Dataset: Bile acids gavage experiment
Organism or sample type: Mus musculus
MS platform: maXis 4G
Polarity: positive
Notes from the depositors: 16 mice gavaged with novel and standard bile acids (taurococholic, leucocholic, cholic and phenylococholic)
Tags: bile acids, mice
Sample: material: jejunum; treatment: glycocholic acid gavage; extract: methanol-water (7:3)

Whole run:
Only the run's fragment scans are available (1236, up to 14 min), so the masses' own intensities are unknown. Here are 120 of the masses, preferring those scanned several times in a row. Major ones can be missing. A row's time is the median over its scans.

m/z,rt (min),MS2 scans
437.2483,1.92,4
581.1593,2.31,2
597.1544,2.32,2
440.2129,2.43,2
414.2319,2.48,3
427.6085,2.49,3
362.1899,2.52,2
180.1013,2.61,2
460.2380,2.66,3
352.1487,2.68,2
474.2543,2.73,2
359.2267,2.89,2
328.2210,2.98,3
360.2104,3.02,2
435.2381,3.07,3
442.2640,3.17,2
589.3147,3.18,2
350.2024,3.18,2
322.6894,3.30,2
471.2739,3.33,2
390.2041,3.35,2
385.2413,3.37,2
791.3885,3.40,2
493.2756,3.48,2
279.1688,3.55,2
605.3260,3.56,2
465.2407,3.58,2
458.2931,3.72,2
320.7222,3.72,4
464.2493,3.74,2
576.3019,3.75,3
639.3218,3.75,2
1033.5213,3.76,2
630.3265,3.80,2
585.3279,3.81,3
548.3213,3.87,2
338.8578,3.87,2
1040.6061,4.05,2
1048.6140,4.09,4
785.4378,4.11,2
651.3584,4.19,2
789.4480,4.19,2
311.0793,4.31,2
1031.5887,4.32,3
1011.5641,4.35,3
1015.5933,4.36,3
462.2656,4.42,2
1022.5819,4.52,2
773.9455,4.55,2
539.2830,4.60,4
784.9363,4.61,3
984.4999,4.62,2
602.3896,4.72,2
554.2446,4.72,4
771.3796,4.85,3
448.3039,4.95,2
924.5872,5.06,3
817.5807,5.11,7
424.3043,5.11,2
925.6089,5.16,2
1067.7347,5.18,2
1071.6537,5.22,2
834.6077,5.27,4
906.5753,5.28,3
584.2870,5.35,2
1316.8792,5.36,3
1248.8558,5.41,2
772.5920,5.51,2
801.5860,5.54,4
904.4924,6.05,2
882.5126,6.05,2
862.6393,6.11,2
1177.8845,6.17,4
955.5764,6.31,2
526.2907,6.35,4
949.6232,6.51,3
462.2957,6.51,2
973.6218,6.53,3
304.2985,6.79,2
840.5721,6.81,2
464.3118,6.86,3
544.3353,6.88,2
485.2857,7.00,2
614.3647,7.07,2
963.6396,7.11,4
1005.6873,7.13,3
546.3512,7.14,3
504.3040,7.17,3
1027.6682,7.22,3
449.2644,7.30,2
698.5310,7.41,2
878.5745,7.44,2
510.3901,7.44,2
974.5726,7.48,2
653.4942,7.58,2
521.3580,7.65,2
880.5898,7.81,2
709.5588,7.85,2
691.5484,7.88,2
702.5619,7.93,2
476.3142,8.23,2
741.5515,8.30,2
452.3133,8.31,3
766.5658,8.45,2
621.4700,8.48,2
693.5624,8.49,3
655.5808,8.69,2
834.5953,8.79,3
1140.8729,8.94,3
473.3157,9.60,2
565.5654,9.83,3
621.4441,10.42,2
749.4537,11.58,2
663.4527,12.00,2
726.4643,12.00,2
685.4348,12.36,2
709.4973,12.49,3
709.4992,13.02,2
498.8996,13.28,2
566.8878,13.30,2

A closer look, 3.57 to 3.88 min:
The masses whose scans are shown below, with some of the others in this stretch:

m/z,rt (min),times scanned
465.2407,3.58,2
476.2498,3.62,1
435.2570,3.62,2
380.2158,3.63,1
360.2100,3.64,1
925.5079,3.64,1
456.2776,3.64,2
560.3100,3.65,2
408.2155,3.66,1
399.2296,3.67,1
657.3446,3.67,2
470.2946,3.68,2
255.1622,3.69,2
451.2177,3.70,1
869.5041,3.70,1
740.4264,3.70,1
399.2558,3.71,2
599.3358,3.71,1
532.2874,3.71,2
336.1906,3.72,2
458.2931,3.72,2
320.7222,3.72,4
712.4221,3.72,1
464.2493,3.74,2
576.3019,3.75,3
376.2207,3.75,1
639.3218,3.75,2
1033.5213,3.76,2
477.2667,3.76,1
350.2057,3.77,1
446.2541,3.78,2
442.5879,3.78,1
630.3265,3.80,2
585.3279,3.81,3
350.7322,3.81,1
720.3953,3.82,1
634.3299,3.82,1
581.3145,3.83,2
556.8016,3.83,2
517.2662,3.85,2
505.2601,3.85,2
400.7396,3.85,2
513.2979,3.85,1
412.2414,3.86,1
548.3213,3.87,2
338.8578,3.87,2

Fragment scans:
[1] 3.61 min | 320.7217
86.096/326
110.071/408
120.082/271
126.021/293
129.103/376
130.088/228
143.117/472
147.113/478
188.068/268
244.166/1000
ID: Low-mass fragments fit 120.082 C8H10N+, 110.071 C5H8N3+, 86.096 C5H12N+. Possible markers: 120.082 (phenylalanine immonium), 110.071 (histidine immonium), 86.096 (leucine or isoleucine immonium).

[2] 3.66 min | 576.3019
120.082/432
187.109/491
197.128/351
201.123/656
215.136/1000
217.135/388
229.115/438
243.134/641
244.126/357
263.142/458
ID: C25H46N5O8S+; most likely C25H45N5O8S as [M+H]+. No structure assigned. This scan alone may not settle the call. (p = 0.85).
Ranked candidates for C25H45N5O8S [M+H]+:
CSCCC(NC(=O)C(CC(C)C)NC(=O)C(CC(=O)O)NC(=O)C(NC(=O)C(N)C(C)C)C(C)C)C(=O)O (in silico): 0.07
CCC(C)C(NC(=O)C(CC(=O)O)NC(=O)C(NC(=O)C(N)C(C)C)C(C)C)C(=O)NC(CCSC)C(=O)O (in silico): 0.04
other: 0.89
Assigned peaks:
187.109: C8H15N2O3+
197.128: C10H17N2O2+
201.123: C9H17N2O3+
217.135: C13H17N2O+
229.115: C5H17N4O6+
243.134: C11H19N2O4+
244.126: C5H18N5O6+
263.142: C11H23N2O3S+

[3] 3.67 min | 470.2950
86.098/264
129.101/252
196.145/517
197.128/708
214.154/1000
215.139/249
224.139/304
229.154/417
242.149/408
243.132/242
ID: Tentative composition C22H40N5O6+. (p = 0.69).
Ranked candidates for C22H39N5O6 [M+H]+:
Gln-Leu-Leu-Pro, CC(C)CC(NC(=O)C(N)CCC(N)=O)C(=O)NC(CC(C)C)C(=O)N1CCCC1C(=O)O: 0.17
other: 0.83
Assigned peaks:
196.145: C10H18N3O+
197.128: C10H17N2O2+
214.154: C10H20N3O2+
215.139: C10H19N2O3+
224.139: C11H18N3O2+
229.154: C11H21N2O3+
242.149: C11H20N3O3+
243.132: C9H17N5O3+•

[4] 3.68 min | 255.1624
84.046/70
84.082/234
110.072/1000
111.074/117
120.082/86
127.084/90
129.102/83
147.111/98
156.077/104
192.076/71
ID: Low-mass fragments fit 84.082 C5H10N+. Possible markers: 84.082 (lysine or pipecolate immonium).

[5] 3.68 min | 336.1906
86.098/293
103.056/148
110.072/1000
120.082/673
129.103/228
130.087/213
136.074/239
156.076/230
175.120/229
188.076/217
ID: Tentative composition C17H26N3O4+. (p = 0.54).
Ranked candidates for C17H25N3O4 [M+H]+:
CC(=O)NC(Cc1ccccc1)C(=O)NC(CCCCN)C(=O)O: 0.07
Gly-Leu-Phe, CC(C)CC(NC(=O)CN)C(=O)NC(Cc1ccccc1)C(=O)O: 0.05
Leu-Gly-Phe, CC(C)CC(N)C(=O)NCC(=O)NC(Cc1ccccc1)C(=O)O: 0.05
Gly-Phe-Leu, CC(C)CC(NC(=O)C(Cc1ccccc1)NC(=O)CN)C(=O)O: 0.03
Leu-Phe-Gly, CC(C)CC(N)C(=O)NC(Cc1ccccc1)C(=O)NCC(=O)O: 0.03
other: 0.77
Assigned peaks:
110.072: C5H8N3+
129.103: C6H13N2O+

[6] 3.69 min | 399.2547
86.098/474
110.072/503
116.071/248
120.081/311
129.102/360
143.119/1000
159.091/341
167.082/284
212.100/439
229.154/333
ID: Low-mass fragments fit 143.119 C7H15N2O+, 120.081 C8H10N+, 116.071 C5H10NO2+. Possible markers: 120.081 (phenylalanine immonium).

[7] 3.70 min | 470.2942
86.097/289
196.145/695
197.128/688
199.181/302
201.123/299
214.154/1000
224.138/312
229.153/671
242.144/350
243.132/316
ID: Tentative composition C22H40N5O6+. (p = 0.69).
Ranked candidates for C22H39N5O6 [M+H]+:
Gln-Leu-Leu-Pro, CC(C)CC(NC(=O)C(N)CCC(N)=O)C(=O)NC(CC(C)C)C(=O)N1CCCC1C(=O)O: 0.17
other: 0.83
Assigned peaks:
86.097: C5H12N+
196.145: C10H18N3O+
197.128: C10H17N2O2+
199.181: C11H23N2O+
201.123: C9H17N2O3+
214.154: C10H20N3O2+
224.138: C11H18N3O2+
243.132: C9H17N5O3+•

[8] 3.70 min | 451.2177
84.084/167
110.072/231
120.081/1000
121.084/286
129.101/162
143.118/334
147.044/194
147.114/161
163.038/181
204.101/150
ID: C21H31N4O7+; most likely C21H30N4O7 as [M+H]+. No structure assigned. This scan alone may not settle the call. (p = 0.71).
Assigned peaks:
110.072: C5H8N3+
120.081: C8H10N+
143.118: C7H15N2O+
147.044: C9H7O2+
147.114: C6H15N2O2+
163.038: C9H7O3+
204.101: C10H12N4O+•

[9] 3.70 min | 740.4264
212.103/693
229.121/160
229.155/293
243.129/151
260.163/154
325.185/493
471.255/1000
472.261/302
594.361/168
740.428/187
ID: C33H58N9O10+; most likely C33H57N9O10 as [M+H]+. No structure assigned. This scan alone may not settle the call. (p = 0.79).
Assigned peaks:
212.103: C9H14N3O3+
229.121: C15H17O2+
229.155: C11H21N2O3+
243.129: C6H19N4O6+
260.163: C12H18N7+
740.428: C33H58N9O10+ precursor

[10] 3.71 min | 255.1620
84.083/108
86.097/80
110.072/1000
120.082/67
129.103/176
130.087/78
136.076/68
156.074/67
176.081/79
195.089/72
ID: Low-mass fragments fit 120.082 C8H10N+, 86.097 C5H12N+.

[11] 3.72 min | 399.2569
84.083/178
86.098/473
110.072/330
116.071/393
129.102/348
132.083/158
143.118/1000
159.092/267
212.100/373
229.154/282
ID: Low-mass fragments fit 159.092 C10H11N2+, 143.118 C7H15N2O+, 116.071 C5H10NO2+. Possible markers: 159.092 (tryptophan immonium).

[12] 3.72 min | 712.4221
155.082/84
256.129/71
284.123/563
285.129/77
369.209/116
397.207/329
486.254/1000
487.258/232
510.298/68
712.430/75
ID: C33H58N7O10+; most likely C33H57N7O10 as [M+H]+. No structure assigned. (p = 0.92).
Assigned peaks:
155.082: C7H11N2O2+
256.129: C11H18N3O4+
712.430: C33H58N7O10+ precursor

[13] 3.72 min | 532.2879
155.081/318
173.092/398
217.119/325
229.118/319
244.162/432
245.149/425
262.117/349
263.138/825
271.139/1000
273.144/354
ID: Low-mass fragments fit 173.092 C7H13N2O3+.

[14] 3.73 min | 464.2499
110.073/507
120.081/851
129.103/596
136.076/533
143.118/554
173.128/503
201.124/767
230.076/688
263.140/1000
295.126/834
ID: Low-mass fragments fit 136.076 C8H10NO+, 129.103 C6H13N2O+, 120.081 C8H10N+. Possible markers: 136.076 (tyrosine immonium), 120.081 (phenylalanine immonium).

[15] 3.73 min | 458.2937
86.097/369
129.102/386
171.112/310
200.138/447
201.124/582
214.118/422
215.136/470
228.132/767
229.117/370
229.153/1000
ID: Low-mass fragments fit 86.097 C5H12N+. Possible markers: 86.097 (leucine or isoleucine immonium).

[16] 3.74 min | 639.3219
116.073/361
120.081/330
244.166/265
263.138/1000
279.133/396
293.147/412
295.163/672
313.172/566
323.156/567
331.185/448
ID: Tentative composition C30H47N4O11+. (p = 0.64).
Ranked candidates for C30H46N4O11 [M+H]+:
CC(C)CC(NC(=O)C(NCC(=O)C(O)C(O)C(O)CO)C(C)O)C(=O)NC(Cc1ccccc1)C(=O)N1CCCC1C(=O)O (in silico): 0.14
other: 0.86
Assigned peaks:
120.081: C8H10N+
244.166: C11H22N3O3+
263.138: C14H19N2O3+
279.133: C14H19N2O4+
323.156: C11H23N4O7+
331.185: C15H27N2O6+

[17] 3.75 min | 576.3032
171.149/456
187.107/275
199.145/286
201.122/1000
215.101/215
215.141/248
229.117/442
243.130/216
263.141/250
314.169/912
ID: C25H46N5O8S+; most likely C25H45N5O8S as [M+H]+. No structure assigned. (p = 0.94).
Ranked candidates for C25H45N5O8S [M+H]+:
CSCCC(NC(=O)C(CC(C)C)NC(=O)C(CC(=O)O)NC(=O)C(NC(=O)C(N)C(C)C)C(C)C)C(=O)O (in silico): 0.09
CCC(C)C(NC(=O)C(CC(=O)O)NC(=O)C(NC(=O)C(N)C(C)C)C(C)C)C(=O)NC(CCSC)C(=O)O (in silico): 0.05
other: 0.86
Assigned peaks:
171.149: C9H19N2O+
199.145: C10H19N2O2+
215.101: C7H13N5O3+•
215.141: C13H17N3+•
243.130: C6H19N4O6+

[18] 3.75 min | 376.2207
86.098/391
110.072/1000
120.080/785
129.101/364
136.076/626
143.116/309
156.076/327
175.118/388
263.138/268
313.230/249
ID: Tentative composition C20H30N3O4+. This scan alone may not settle the call. (p = 0.79).
Ranked candidates for C20H29N3O4 [M+H]+:
Leu-Phe-Pro, CC(C)CC(N)C(=O)NC(Cc1ccccc1)C(=O)N1CCCC1C(=O)O: 0.17
Ile-Phe-Pro, CCC(C)C(N)C(=O)NC(Cc1ccccc1)C(=O)N1CCCC1C(=O)O: 0.09
Leu-Pro-Phe, CC(C)CC(N)C(=O)N1CCCC1C(=O)NC(Cc1ccccc1)C(=O)O: 0.07
Ile-Pro-Phe, CCC(C)C(N)C(=O)N1CCCC1C(=O)NC(Cc1ccccc1)C(=O)O: 0.04
Phe-Leu-Pro, CC(C)CC(NC(=O)C(N)Cc1ccccc1)C(=O)N1CCCC1C(=O)O: 0.04
other: 0.59
Assigned peaks:
110.072: C5H8N3+
120.080: C8H10N+
136.076: C8H10NO+
263.138: C14H19N2O3+

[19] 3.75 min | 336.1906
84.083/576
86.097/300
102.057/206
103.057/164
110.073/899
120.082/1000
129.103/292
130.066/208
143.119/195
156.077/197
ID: C17H26N3O4+; most likely C17H25N3O4 as [M+H]+. No structure assigned. (p = 0.79).
Ranked candidates for C17H25N3O4 [M+H]+:
Gly-Leu-Phe, CC(C)CC(NC(=O)CN)C(=O)NC(Cc1ccccc1)C(=O)O: 0.15
Leu-Gly-Phe, CC(C)CC(N)C(=O)NCC(=O)NC(Cc1ccccc1)C(=O)O: 0.12
Phe-Gly-Leu, CC(C)CC(NC(=O)CNC(=O)C(N)Cc1ccccc1)C(=O)O: 0.04
other: 0.69
Assigned peaks:
86.097: C5H12N+
120.082: C8H10N+
129.103: C6H13N2O+
130.066: C9H8N+
143.119: C7H15N2O+
156.077: C6H10N3O2+

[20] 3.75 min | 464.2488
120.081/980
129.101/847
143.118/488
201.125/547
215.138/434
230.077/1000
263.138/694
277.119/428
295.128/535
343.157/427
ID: Low-mass fragments fit 120.081 C8H10N+. Possible markers: 120.081 (phenylalanine immonium).

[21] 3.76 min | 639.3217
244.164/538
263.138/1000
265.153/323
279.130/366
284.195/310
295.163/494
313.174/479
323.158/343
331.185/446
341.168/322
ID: Tentative composition C30H47N4O11+. (p = 0.64).
Ranked candidates for C30H46N4O11 [M+H]+:
CC(C)CC(NC(=O)C(NCC(=O)C(O)C(O)C(O)CO)C(C)O)C(=O)NC(Cc1ccccc1)C(=O)N1CCCC1C(=O)O (in silico): 0.14
other: 0.86
Assigned peaks:
263.138: C14H19N2O3+
279.130: C9H19N4O6+
284.195: C14H26N3O3+
331.185: C15H27N2O6+

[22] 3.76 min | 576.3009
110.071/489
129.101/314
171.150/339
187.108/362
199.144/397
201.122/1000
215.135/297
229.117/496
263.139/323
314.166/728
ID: C25H46N5O8S+; most likely C25H45N5O8S as [M+H]+. No structure assigned. (p = 0.91). Class: Carboxylic acids and derivatives. This scan alone may not settle the call.
Ranked candidates for C25H45N5O8S [M+H]+:
CSCCC(NC(=O)C(CC(C)C)NC(=O)C(CC(=O)O)NC(=O)C(NC(=O)C(N)C(C)C)C(C)C)C(=O)O (in silico): 0.08
CCC(C)C(NC(=O)C(CC(=O)O)NC(=O)C(NC(=O)C(N)C(C)C)C(C)C)C(=O)NC(CCSC)C(=O)O (in silico): 0.05
other: 0.87
Assigned peaks:
110.071: C5H8N3+
129.101: C6H13N2O+
171.150: C9H19N2O+
187.108: C8H15N2O3+
199.144: C10H19N2O2+
263.139: C14H19N2O3+

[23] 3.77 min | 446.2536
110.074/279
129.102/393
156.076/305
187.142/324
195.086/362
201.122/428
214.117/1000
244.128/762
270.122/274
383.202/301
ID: Low-mass fragments fit 156.076 C6H10N3O2+.

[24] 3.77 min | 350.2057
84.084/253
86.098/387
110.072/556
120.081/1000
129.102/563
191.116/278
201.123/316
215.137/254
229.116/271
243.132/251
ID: C18H28N3O4+; most likely C18H27N3O4 as [M+H]+. No structure assigned. (p = 0.76).
Ranked candidates for C18H27N3O4 [M+H]+:
Ala-Phe-Leu, CC(C)CC(NC(=O)C(Cc1ccccc1)NC(=O)C(C)N)C(=O)O: 0.07
Ala-Leu-Phe, CC(C)CC(NC(=O)C(C)N)C(=O)NC(Cc1ccccc1)C(=O)O: 0.07
Leu-Ala-Phe, CC(C)CC(N)C(=O)NC(C)C(=O)NC(Cc1ccccc1)C(=O)O: 0.04
Ala-Ile-Phe, CCC(C)C(NC(=O)C(C)N)C(=O)NC(Cc1ccccc1)C(=O)O: 0.04
other: 0.78
Assigned peaks:
110.072: C5H8N3+
120.081: C8H10N+
129.102: C6H13N2O+
201.123: C9H17N2O3+

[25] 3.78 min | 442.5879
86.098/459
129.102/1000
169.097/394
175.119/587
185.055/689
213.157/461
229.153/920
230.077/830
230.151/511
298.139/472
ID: Unassigned.

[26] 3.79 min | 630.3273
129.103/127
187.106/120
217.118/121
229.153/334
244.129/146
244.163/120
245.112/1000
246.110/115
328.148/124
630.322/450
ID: Tentative composition C33H45N5NaO6+. This scan alone may not settle the call. (p = 0.64).
Assigned peaks:
187.106: C6H16N2NaO3+
217.118: C9H17N2O4+
229.153: C9H22N2NaO3+
244.129: C10H18N3O4+
244.163: C9H23N3NaO3+
245.112: C8H18N2NaO5+
328.148: C12H23N3NaO6+
630.322: C33H45N5NaO6+ precursor

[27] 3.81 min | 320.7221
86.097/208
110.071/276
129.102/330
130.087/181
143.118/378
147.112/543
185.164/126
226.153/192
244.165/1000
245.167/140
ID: Low-mass fragments fit 110.071 C5H8N3+, 86.097 C5H12N+. Possible markers: 110.071 (histidine immonium), 86.097 (leucine or isoleucine immonium).

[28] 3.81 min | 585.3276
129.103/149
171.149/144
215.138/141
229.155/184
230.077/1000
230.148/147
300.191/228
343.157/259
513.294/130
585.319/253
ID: Low-mass fragments fit 129.103 C6H13N2O+.

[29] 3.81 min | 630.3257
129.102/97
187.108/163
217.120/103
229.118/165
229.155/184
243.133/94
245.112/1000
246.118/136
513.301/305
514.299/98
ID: Tentative composition C33H45N5NaO6+. This scan alone may not settle the call. (p = 0.78).
Assigned peaks:
129.102: C6H13N2O+
187.108: C8H15N2O3+
217.120: C12H18NaO2+
229.118: C10H17N2O4+
229.155: C11H21N2O3+
243.133: C11H19N2O4+
514.299: C25H41N5NaO5+

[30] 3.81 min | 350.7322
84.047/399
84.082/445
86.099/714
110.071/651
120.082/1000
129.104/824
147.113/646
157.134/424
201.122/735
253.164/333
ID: Low-mass fragments fit 147.113 C6H15N2O2+.

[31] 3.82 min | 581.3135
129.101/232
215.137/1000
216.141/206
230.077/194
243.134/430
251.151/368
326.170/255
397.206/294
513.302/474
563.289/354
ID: Unassigned.

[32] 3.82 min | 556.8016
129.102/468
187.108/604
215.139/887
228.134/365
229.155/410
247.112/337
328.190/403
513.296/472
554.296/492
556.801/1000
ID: No confident match or formula.

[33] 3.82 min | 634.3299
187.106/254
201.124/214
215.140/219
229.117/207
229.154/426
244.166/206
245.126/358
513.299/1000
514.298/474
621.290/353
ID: No confident match or formula.

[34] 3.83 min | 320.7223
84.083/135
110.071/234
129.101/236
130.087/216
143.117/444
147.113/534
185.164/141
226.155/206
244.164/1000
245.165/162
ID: Low-mass fragments fit 110.071 C5H8N3+. Possible markers: 110.071 (histidine immonium).

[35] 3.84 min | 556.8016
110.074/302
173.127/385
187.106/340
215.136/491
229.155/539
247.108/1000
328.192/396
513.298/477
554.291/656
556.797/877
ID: No confident match or formula.

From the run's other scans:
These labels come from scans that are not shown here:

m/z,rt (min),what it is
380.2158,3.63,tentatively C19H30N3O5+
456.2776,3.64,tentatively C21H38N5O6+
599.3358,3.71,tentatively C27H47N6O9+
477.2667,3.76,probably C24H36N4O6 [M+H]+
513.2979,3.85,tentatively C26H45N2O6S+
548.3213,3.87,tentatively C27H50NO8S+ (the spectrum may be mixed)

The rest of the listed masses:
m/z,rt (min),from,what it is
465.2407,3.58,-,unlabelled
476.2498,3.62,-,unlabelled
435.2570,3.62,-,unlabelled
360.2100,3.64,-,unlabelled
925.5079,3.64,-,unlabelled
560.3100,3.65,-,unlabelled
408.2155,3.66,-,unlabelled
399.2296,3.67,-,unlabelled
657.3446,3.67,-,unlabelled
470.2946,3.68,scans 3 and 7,tentatively C22H40N5O6+
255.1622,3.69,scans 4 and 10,unlabelled
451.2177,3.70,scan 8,probably C21H30N4O7 [M+H]+
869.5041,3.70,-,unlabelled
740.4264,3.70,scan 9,probably C33H57N9O10 [M+H]+
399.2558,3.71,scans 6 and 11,unlabelled
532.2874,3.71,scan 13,unlabelled
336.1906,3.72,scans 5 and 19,probably C17H25N3O4 [M+H]+
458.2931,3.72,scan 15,unlabelled
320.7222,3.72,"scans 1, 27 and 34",unlabelled
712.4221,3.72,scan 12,probably C33H57N7O10 [M+H]+
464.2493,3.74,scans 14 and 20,unlabelled
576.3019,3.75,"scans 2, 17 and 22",probably C25H45N5O8S [M+H]+
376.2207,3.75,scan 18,tentatively C20H30N3O4+
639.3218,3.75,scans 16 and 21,tentatively C30H47N4O11+
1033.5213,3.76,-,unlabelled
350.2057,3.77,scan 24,probably C18H27N3O4 [M+H]+
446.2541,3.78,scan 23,unlabelled
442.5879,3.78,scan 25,unlabelled
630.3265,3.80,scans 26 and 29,tentatively C33H45N5NaO6+
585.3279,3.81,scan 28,unlabelled
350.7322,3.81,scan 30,unlabelled
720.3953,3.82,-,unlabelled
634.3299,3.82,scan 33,unlabelled
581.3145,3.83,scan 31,unlabelled
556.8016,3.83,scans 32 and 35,unlabelled
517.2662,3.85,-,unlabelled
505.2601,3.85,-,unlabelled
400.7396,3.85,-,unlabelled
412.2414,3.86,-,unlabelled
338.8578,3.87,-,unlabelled